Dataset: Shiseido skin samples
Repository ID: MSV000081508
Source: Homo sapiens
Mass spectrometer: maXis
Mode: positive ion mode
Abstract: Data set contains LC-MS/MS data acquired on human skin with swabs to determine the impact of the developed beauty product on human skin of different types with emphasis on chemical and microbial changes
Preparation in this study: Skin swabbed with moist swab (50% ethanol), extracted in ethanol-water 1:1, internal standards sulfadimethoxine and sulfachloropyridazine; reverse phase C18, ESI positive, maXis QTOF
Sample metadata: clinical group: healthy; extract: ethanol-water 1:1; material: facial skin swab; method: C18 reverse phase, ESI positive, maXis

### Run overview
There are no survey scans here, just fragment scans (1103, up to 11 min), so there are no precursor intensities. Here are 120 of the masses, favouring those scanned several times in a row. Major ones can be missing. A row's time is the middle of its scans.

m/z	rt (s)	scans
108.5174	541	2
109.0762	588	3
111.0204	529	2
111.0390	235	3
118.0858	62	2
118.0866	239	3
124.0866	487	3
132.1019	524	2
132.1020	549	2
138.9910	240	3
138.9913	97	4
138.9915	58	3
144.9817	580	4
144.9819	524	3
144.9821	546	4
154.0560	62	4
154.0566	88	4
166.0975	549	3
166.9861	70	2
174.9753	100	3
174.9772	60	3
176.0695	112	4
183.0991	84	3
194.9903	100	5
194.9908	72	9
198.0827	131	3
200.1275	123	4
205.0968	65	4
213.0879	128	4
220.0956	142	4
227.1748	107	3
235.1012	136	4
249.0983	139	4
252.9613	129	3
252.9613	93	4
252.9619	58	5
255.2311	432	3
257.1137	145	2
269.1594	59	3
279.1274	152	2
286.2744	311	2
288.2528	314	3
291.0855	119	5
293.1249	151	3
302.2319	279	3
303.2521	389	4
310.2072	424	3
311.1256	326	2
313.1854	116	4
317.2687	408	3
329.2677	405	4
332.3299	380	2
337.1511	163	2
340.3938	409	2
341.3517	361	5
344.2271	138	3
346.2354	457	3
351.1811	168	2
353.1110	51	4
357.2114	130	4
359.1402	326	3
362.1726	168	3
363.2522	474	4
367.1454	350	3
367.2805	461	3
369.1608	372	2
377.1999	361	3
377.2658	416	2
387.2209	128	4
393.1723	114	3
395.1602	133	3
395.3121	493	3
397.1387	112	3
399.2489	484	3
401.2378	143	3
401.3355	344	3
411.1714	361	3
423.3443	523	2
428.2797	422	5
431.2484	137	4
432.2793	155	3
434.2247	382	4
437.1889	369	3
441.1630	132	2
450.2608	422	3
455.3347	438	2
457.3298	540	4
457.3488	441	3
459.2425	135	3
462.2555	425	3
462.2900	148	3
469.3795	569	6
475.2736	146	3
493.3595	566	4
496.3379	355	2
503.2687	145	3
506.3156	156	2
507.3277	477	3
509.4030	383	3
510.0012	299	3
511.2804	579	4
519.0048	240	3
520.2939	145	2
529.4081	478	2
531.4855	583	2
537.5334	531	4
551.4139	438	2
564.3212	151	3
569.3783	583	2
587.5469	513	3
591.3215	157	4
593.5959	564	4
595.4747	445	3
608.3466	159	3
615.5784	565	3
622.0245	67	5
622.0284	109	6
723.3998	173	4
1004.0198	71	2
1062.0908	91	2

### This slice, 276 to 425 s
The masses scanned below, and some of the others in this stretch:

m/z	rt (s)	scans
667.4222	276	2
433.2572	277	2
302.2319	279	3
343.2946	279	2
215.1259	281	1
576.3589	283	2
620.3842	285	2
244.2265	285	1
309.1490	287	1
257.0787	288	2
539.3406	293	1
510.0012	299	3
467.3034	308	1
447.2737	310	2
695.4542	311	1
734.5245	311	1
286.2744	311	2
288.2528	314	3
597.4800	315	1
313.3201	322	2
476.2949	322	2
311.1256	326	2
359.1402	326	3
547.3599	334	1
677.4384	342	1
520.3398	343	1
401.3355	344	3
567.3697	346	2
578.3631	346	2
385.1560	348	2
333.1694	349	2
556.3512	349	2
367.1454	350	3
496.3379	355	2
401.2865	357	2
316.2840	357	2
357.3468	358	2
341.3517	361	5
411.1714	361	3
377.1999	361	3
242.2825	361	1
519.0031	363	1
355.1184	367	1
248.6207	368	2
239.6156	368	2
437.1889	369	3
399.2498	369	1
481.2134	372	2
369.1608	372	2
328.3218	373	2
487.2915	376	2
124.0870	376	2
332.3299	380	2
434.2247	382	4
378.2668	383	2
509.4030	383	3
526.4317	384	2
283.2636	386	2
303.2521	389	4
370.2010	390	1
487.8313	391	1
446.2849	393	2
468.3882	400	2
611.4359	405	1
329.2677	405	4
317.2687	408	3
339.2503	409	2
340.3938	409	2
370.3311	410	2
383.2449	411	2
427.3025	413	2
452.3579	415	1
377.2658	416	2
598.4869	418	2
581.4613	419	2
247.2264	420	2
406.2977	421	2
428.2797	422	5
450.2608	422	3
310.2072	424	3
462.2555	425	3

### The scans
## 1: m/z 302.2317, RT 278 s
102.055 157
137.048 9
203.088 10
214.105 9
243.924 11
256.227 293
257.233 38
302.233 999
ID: [M+H]+ of C16H31NO4; a weak lead is 2-[carboxymethyl(dodecyl)amino]acetic acid, CCCCCCCCCCCCN(CC(=O)O)CC(=O)O or something close to it.
Peak assignments:
102.055: C4H8NO2+
256.227: C15H30NO2+ (CH2O2 lost)
302.233: C16H32NO4+ (precursor)

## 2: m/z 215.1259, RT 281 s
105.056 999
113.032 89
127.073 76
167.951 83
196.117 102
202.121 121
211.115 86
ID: Ranked ion formulas (unconfirmed): C11H19O4+ 0.10.

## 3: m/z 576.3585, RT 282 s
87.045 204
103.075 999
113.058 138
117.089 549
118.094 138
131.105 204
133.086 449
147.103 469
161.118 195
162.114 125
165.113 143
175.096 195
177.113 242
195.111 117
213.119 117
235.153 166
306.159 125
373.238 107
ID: Ion C25H54NO13+, likely [M+NH4]+ of C25H50O13; structure open. A better scan would help confirm this.
Possible structures (probability):
COCCOCCOCCOCCOCCOCCOCCOCCOCCOCCOCCOC(C)=O as [M+NH4]+ 19%
COCCOCCOCCOCCOCCOCCOCCOCCOCCOCCOCCC(=O)OC as [M+NH4]+ 11%
COCCOCCOCCOCCOCCOCCOCCOCCOCCOCCOCCOCCON as [M+H]+ 9%
COCCOCCOCCOCCOCCOCCOCCOCCOCCOCCOCCOCC=O as [M+NH4]+ 8%
other 53%
Peak assignments:
87.045: C4H7O2+
103.075: C5H11O2+
113.058: C6H9O2+
117.089: C6H13O2+
133.086: C6H13O3+
147.103: C7H15O3+
161.118: C8H17O3+
162.114: C7H16NO3+
165.113: C7H17O4+
175.096: C8H15O4+
177.113: C8H17O4+
235.153: C11H23O5+
306.159: C13H24NO7+

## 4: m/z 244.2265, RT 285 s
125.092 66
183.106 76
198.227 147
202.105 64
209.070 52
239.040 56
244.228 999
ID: Tentative composition C14H30NO2+. A better scan would help confirm this.

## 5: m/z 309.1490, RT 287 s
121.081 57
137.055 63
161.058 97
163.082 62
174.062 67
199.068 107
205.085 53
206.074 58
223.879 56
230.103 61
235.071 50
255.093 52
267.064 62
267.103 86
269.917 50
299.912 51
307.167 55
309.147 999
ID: Tentative composition C20H21O3+. A better scan would help confirm this.

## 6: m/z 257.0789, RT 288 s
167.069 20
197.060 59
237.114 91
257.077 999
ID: Tentative composition C13H14NaO4+. This ion alone may not settle the call.

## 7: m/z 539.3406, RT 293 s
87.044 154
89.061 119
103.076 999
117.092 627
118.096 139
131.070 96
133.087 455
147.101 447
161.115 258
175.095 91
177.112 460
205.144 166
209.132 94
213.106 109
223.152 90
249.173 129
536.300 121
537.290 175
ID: By mass alone: 89.061 C4H9O2+, 87.044 C4H7O2+.

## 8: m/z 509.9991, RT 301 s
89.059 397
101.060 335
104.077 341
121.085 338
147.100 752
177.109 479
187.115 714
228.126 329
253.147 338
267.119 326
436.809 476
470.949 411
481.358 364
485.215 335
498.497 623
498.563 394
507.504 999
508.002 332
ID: By mass alone: 121.085 C5H13O3+, 89.059 C4H9O2+. Often a marker: 89.059 (polyethylene glycol unit); isomers are possible.

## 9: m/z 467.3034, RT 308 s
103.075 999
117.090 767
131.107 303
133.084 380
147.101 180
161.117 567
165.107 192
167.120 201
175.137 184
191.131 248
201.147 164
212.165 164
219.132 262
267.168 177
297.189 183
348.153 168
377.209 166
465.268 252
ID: Not annotated.

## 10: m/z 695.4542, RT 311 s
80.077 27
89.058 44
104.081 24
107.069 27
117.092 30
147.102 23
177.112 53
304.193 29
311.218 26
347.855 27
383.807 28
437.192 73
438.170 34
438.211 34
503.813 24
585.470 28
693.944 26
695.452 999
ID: By mass alone: 107.069 C4H11O3+, 104.081 C3H10N3O+, 89.058 C4H9O2+. Often a marker: 89.058 (polyethylene glycol unit); isomers are possible.

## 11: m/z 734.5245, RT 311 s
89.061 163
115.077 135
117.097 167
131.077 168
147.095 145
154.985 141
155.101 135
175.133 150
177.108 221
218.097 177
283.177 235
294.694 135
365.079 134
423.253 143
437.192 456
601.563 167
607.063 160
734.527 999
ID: By mass alone: 115.077 C6H11O2+, 89.061 C4H9O2+. Often a marker: 89.061 (polyethylene glycol unit); isomers are possible.

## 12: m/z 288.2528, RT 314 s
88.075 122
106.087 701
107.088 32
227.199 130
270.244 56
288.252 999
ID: Lauryl diethanolamide, CCCCCCCCCCCC(=O)N(CCO)CCO or a close isomer (C16H33NO3, [M+H]+).
Possible structures for C16H33NO3 [M+H]+ (probability):
Lauryl diethanolamide, CCCCCCCCCCCC(=O)N(CCO)CCO 16%
other 84%
Peak assignments:
88.075: C4H10NO+
106.087: C4H12NO2+
227.199: C14H27O2+ (C2H7NO lost)
270.244: C16H32NO2+ (H2O lost)
288.252: C16H34NO3+ (precursor)

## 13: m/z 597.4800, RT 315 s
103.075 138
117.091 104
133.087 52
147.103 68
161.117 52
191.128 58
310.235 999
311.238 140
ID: Appears at about the same time as scan 12, and together they fit one molecule, C16H33NO3, as [M+H]+ there and [2M+Na]+ here. [2M+Na]+ of C16H33NO3; a weak lead is Lauryl diethanolamide, CCCCCCCCCCCC(=O)N(CCO)CCO or something close to it. This ion alone may not settle the call.
Peak assignments:
103.075: C5H11O2+
117.091: C6H13O2+
147.103: C7H15O3+
161.117: C8H17O3+
191.128: C9H19O4+

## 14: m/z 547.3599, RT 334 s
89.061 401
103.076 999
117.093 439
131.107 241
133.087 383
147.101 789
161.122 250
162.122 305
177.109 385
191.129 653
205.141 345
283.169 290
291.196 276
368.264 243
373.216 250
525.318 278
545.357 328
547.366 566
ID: By mass alone: 162.122 C6H16N3O2+, 89.061 C4H9O2+. Often a marker: 89.061 (polyethylene glycol unit); isomers are possible.

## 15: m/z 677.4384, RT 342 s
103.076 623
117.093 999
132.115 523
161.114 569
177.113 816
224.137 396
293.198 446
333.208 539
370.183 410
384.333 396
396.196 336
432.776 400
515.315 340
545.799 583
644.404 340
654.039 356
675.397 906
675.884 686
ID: By mass alone: 132.115 C5H14N3O+, 117.093 C6H13O2+.

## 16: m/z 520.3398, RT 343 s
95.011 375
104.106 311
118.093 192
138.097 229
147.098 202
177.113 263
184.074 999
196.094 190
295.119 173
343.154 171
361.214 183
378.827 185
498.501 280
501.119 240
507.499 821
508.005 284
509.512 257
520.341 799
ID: lysophosphatidylcholine; LPC 18:2; C26H50NO7P; [M+H]+.
Peak assignments:
104.106: C5H14NO+
361.214: C18H34O5P+
520.341: C26H51NO7P+ (precursor)

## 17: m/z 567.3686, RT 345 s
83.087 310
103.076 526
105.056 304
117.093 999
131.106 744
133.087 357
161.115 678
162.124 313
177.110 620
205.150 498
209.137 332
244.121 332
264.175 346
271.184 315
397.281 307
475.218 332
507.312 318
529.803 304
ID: By mass alone: 117.093 C6H13O2+, 83.087 C6H11+.

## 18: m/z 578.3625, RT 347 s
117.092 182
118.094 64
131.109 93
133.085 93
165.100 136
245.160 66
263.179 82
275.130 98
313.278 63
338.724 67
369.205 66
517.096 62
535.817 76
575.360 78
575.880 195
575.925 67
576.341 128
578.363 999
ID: By mass alone: 131.109 C7H15O2+.

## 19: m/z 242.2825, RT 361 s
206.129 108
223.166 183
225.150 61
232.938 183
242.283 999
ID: Tentative composition C16H36N+. A better scan would help confirm this.

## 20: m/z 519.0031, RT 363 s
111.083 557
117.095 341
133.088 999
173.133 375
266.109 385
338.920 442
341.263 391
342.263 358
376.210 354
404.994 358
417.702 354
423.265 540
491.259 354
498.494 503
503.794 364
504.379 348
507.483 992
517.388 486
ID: Unassigned.

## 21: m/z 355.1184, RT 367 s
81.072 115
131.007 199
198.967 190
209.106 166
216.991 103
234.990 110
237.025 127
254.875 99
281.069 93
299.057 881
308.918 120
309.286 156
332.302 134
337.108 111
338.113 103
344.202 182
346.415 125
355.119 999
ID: Losses from the precursor: H2O to 337.108, C4H8 to 299.057.

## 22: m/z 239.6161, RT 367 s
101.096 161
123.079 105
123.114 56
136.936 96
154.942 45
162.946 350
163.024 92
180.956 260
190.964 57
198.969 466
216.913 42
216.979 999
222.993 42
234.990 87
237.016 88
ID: Likely inorganic or metal-containing ion.

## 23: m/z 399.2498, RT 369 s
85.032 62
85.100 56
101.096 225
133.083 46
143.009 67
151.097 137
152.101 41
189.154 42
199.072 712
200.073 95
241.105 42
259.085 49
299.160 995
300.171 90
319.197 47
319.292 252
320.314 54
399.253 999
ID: Tri(butoxyethyl)phosphate, CCCCOCCOP(=O)(OCCOCCCC)OCCOCCCC; C18H39O7P, [M+H]+. No standard was run.
Possible structures for C18H39O7P [M+H]+ (probability):
Tri(butoxyethyl)phosphate, CCCCOCCOP(=O)(OCCOCCCC)OCCOCCCC 91%
other 9%
Peak assignments:
85.100: C6H13+
101.096: C6H13O+ (*CCOCCCC)
143.009: C2H8O5P+
151.097: C6H15O4+
199.072: C6H16O5P+
299.160: C12H28O6P+ (*OP(=O)(OCCOCCCC)OCCOCCCC)
399.253: C18H40O7P+ (precursor)

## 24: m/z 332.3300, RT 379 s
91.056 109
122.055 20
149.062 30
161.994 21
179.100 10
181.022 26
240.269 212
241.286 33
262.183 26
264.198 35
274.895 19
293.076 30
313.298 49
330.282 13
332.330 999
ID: Benzyl-dimethyl-tetradecylammonium, CCCCCCCCCCCCCC[N+](C)(C)Cc1ccccc1 or a close isomer (C23H42N, [M]+).
Possible structures (probability):
Benzyl-dimethyl-tetradecylammonium, CCCCCCCCCCCCCC[N+](C)(C)Cc1ccccc1 as [M]+ 39%
N-benzyl-14-methylpentadecan-1-amine, CC(C)CCCCCCCCCCCCCNCc1ccccc1 as [M+H]+ 5%
N-benzylhexadecan-1-amine, CCCCCCCCCCCCCCCCNCc1ccccc1 as [M+H]+ 4%
other 52%
Peak assignments:
91.056: C7H7+
240.269: C16H34N+ (C7H8 lost)
332.330: C23H42N+ (precursor)

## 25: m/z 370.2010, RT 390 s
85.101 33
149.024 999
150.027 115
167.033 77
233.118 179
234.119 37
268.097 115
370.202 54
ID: Composition C22H28NO4+; not identified further.
Peak assignments:
149.024: C8H5O3+
167.033: C8H7O4+
233.118: C14H17O3+
268.097: C16H14NO3+
370.202: C22H28NO4+ (precursor)

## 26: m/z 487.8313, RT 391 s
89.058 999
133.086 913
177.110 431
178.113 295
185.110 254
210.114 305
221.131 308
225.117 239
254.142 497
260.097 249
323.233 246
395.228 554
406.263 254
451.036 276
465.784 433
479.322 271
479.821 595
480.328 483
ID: By mass alone: 89.058 C4H9O2+. Often a marker: 89.058 (polyethylene glycol unit); isomers are possible.

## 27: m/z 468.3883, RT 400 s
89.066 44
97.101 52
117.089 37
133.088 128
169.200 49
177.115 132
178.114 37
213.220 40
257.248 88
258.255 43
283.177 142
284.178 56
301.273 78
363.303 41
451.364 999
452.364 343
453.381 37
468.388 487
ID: Composition C24H54NO7+; not identified further.
Peak assignments:
97.101: C7H13+
257.248: C16H33O2+
283.177: C12H27O7+
451.364: C24H51O7+ (NH3 lost)
452.364: C23H50NO7+ (CH4 lost)
468.388: C24H54NO7+ (precursor)

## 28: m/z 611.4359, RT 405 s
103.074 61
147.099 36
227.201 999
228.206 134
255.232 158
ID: Tentative composition C31H63O11+.
Possible structures for C31H62O11 [M+H]+ (probability):
CCCCCCCCCCCC(=O)OCCOCCOCCOCCOCCOCCOCCOCCOCCOC 21%
other 79%
Peak assignments:
103.074: C5H11O2+
227.201: C14H27O2+
255.232: C16H31O2+

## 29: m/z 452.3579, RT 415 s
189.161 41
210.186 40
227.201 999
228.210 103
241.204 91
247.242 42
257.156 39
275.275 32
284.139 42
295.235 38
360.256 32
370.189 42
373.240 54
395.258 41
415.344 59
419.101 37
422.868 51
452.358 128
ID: [M+NH4]+ of C23H46O7; a weak lead is CCCCCCCCCCCC(=O)OCCOCCOCCOCCOCCOC or something close to it. A better scan would help confirm this.
Peak assignments:
210.186: C13H24NO+
227.201: C14H27O2+
247.242: C18H31+
452.358: C23H50NO7+ (precursor)

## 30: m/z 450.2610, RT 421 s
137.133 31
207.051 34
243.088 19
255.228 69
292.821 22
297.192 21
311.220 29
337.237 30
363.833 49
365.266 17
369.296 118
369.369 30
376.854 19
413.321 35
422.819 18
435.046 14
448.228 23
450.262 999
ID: Tentative composition C20H42NaO7S+. The selected precursor is its M+1 isotope peak.

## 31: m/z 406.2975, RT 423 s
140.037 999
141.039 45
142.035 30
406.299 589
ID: [M+H]+ of C21H43NO4S; a weak lead is 2-[methyl(octadecanoyl)amino]ethanesulfonic acid, CCCCCCCCCCCCCCCCCC(=O)N(C)CCS(=O)(=O)O or something close to it.
Peak assignments:
140.037: C3H10NO3S+
406.299: C21H44NO4S+ (precursor)

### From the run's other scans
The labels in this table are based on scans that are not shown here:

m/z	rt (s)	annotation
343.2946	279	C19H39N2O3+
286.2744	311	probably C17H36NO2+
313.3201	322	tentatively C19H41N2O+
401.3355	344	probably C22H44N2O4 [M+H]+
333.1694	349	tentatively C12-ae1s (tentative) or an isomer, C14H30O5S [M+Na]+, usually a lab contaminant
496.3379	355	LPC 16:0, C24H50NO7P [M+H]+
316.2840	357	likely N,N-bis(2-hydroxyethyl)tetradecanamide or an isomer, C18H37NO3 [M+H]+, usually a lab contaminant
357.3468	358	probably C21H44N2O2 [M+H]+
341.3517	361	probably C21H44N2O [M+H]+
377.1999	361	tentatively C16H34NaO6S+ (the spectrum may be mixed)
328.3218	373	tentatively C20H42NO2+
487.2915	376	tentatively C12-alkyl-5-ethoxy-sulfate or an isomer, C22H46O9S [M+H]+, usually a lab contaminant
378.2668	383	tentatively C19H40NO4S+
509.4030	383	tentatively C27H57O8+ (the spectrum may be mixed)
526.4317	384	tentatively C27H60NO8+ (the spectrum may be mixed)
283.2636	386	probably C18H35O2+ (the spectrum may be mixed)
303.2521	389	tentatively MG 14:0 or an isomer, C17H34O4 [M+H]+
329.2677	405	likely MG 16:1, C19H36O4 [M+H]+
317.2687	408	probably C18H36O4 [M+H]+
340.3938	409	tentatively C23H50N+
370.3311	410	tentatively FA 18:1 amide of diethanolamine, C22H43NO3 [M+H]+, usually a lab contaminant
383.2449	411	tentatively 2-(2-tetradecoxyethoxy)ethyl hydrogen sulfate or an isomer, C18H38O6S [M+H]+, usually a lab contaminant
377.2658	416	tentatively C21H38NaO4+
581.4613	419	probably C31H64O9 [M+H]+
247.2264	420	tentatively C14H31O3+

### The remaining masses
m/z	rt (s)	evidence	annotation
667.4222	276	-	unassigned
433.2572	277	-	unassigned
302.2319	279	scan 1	tentatively 2-[carboxymethyl(dodecyl)amino]acetic acid or an isomer, C16H31NO4 [M+H]+
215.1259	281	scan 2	unassigned
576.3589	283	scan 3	probably C25H50O13 [M+NH4]+
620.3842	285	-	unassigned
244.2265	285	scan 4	tentatively C14H30NO2+
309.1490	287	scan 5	tentatively C20H21O3+
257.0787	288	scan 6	tentatively C13H14NaO4+
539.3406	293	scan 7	unassigned
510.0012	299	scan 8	unassigned
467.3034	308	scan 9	unassigned
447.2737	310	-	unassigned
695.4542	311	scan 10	unassigned
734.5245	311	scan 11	unassigned
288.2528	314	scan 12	Lauryl diethanolamide or an isomer, C16H33NO3 [M+H]+, usually a lab contaminant
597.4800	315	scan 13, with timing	probably [2M+Na]+ of the molecule that gives 288.2528 (Lauryl diethanolamide or an isomer), usually a lab contaminant
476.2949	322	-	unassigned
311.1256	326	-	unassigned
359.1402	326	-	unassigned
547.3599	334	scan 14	unassigned
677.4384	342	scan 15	unassigned
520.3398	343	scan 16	LPC 18:2, C26H50NO7P [M+H]+
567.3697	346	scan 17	unassigned
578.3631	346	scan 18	unassigned
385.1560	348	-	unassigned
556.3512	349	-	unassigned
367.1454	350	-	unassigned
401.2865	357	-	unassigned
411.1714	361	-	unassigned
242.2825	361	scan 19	tentatively C16H36N+
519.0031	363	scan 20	unassigned
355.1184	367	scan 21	unassigned
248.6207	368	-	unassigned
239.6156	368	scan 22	probably an inorganic or metal-containing ion
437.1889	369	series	likely a PEG-type polymer or detergent, one of a series with steps of C2H4O
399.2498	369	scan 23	Tri(butoxyethyl)phosphate, C18H39O7P [M+H]+, usually a lab contaminant
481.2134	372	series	likely a PEG-type polymer or detergent, one of a series with steps of C2H4O
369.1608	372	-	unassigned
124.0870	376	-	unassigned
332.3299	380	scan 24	Benzyl-dimethyl-tetradecylammonium or an isomer, C23H42N [M]+, usually a lab contaminant
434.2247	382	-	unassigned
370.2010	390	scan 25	C22H28NO4+
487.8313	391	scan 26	unassigned
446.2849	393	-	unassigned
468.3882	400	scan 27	C24H54NO7+
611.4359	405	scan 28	tentatively C31H63O11+
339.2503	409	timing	probably [M+Na]+ of the molecule that gives 317.2687 (C18H36O4)
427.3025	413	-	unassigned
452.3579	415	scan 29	tentatively CCCCCCCCCCCC(=O)OCCOCCOCCOCCOCCOC or an isomer, C23H46O7 [M+NH4]+, usually a lab contaminant
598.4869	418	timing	probably [M+NH4]+ of the molecule that gives 581.4613 (C31H64O9)
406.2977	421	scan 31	tentatively 2-[methyl(octadecanoyl)amino]ethanesulfonic acid or an isomer, C21H43NO4S [M+H]+
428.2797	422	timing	probably [M+Na]+ of the molecule that gives 406.2977 (C21H43NO4S)
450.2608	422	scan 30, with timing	probably [M+2Na-H]+ of the molecule that gives 406.2977 (C21H43NO4S)
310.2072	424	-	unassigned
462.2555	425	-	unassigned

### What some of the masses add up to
- At 314 s, 2 masses probably come from one molecule, Lauryl diethanolamide or an isomer (C16H33NO3), usually a lab contaminant: 288.2528 [M+H]+ and 597.4800 [2M+Na]+.
- At 408 s, 2 masses probably come from one molecule, C18H36O4: 317.2687 [M+H]+ and 339.2503 [M+Na]+.
- At 419 s, 2 masses probably come from one molecule, C31H64O9: 581.4613 [M+H]+ and 598.4869 [M+NH4]+.
- At 421 s, 3 masses probably come from one molecule, tentatively 2-[methyl(octadecanoyl)amino]ethanesulfonic acid or an isomer (C21H43NO4S): 406.2977 [M+H]+, 428.2797 [M+Na]+ and 450.2608 [M+2Na-H]+.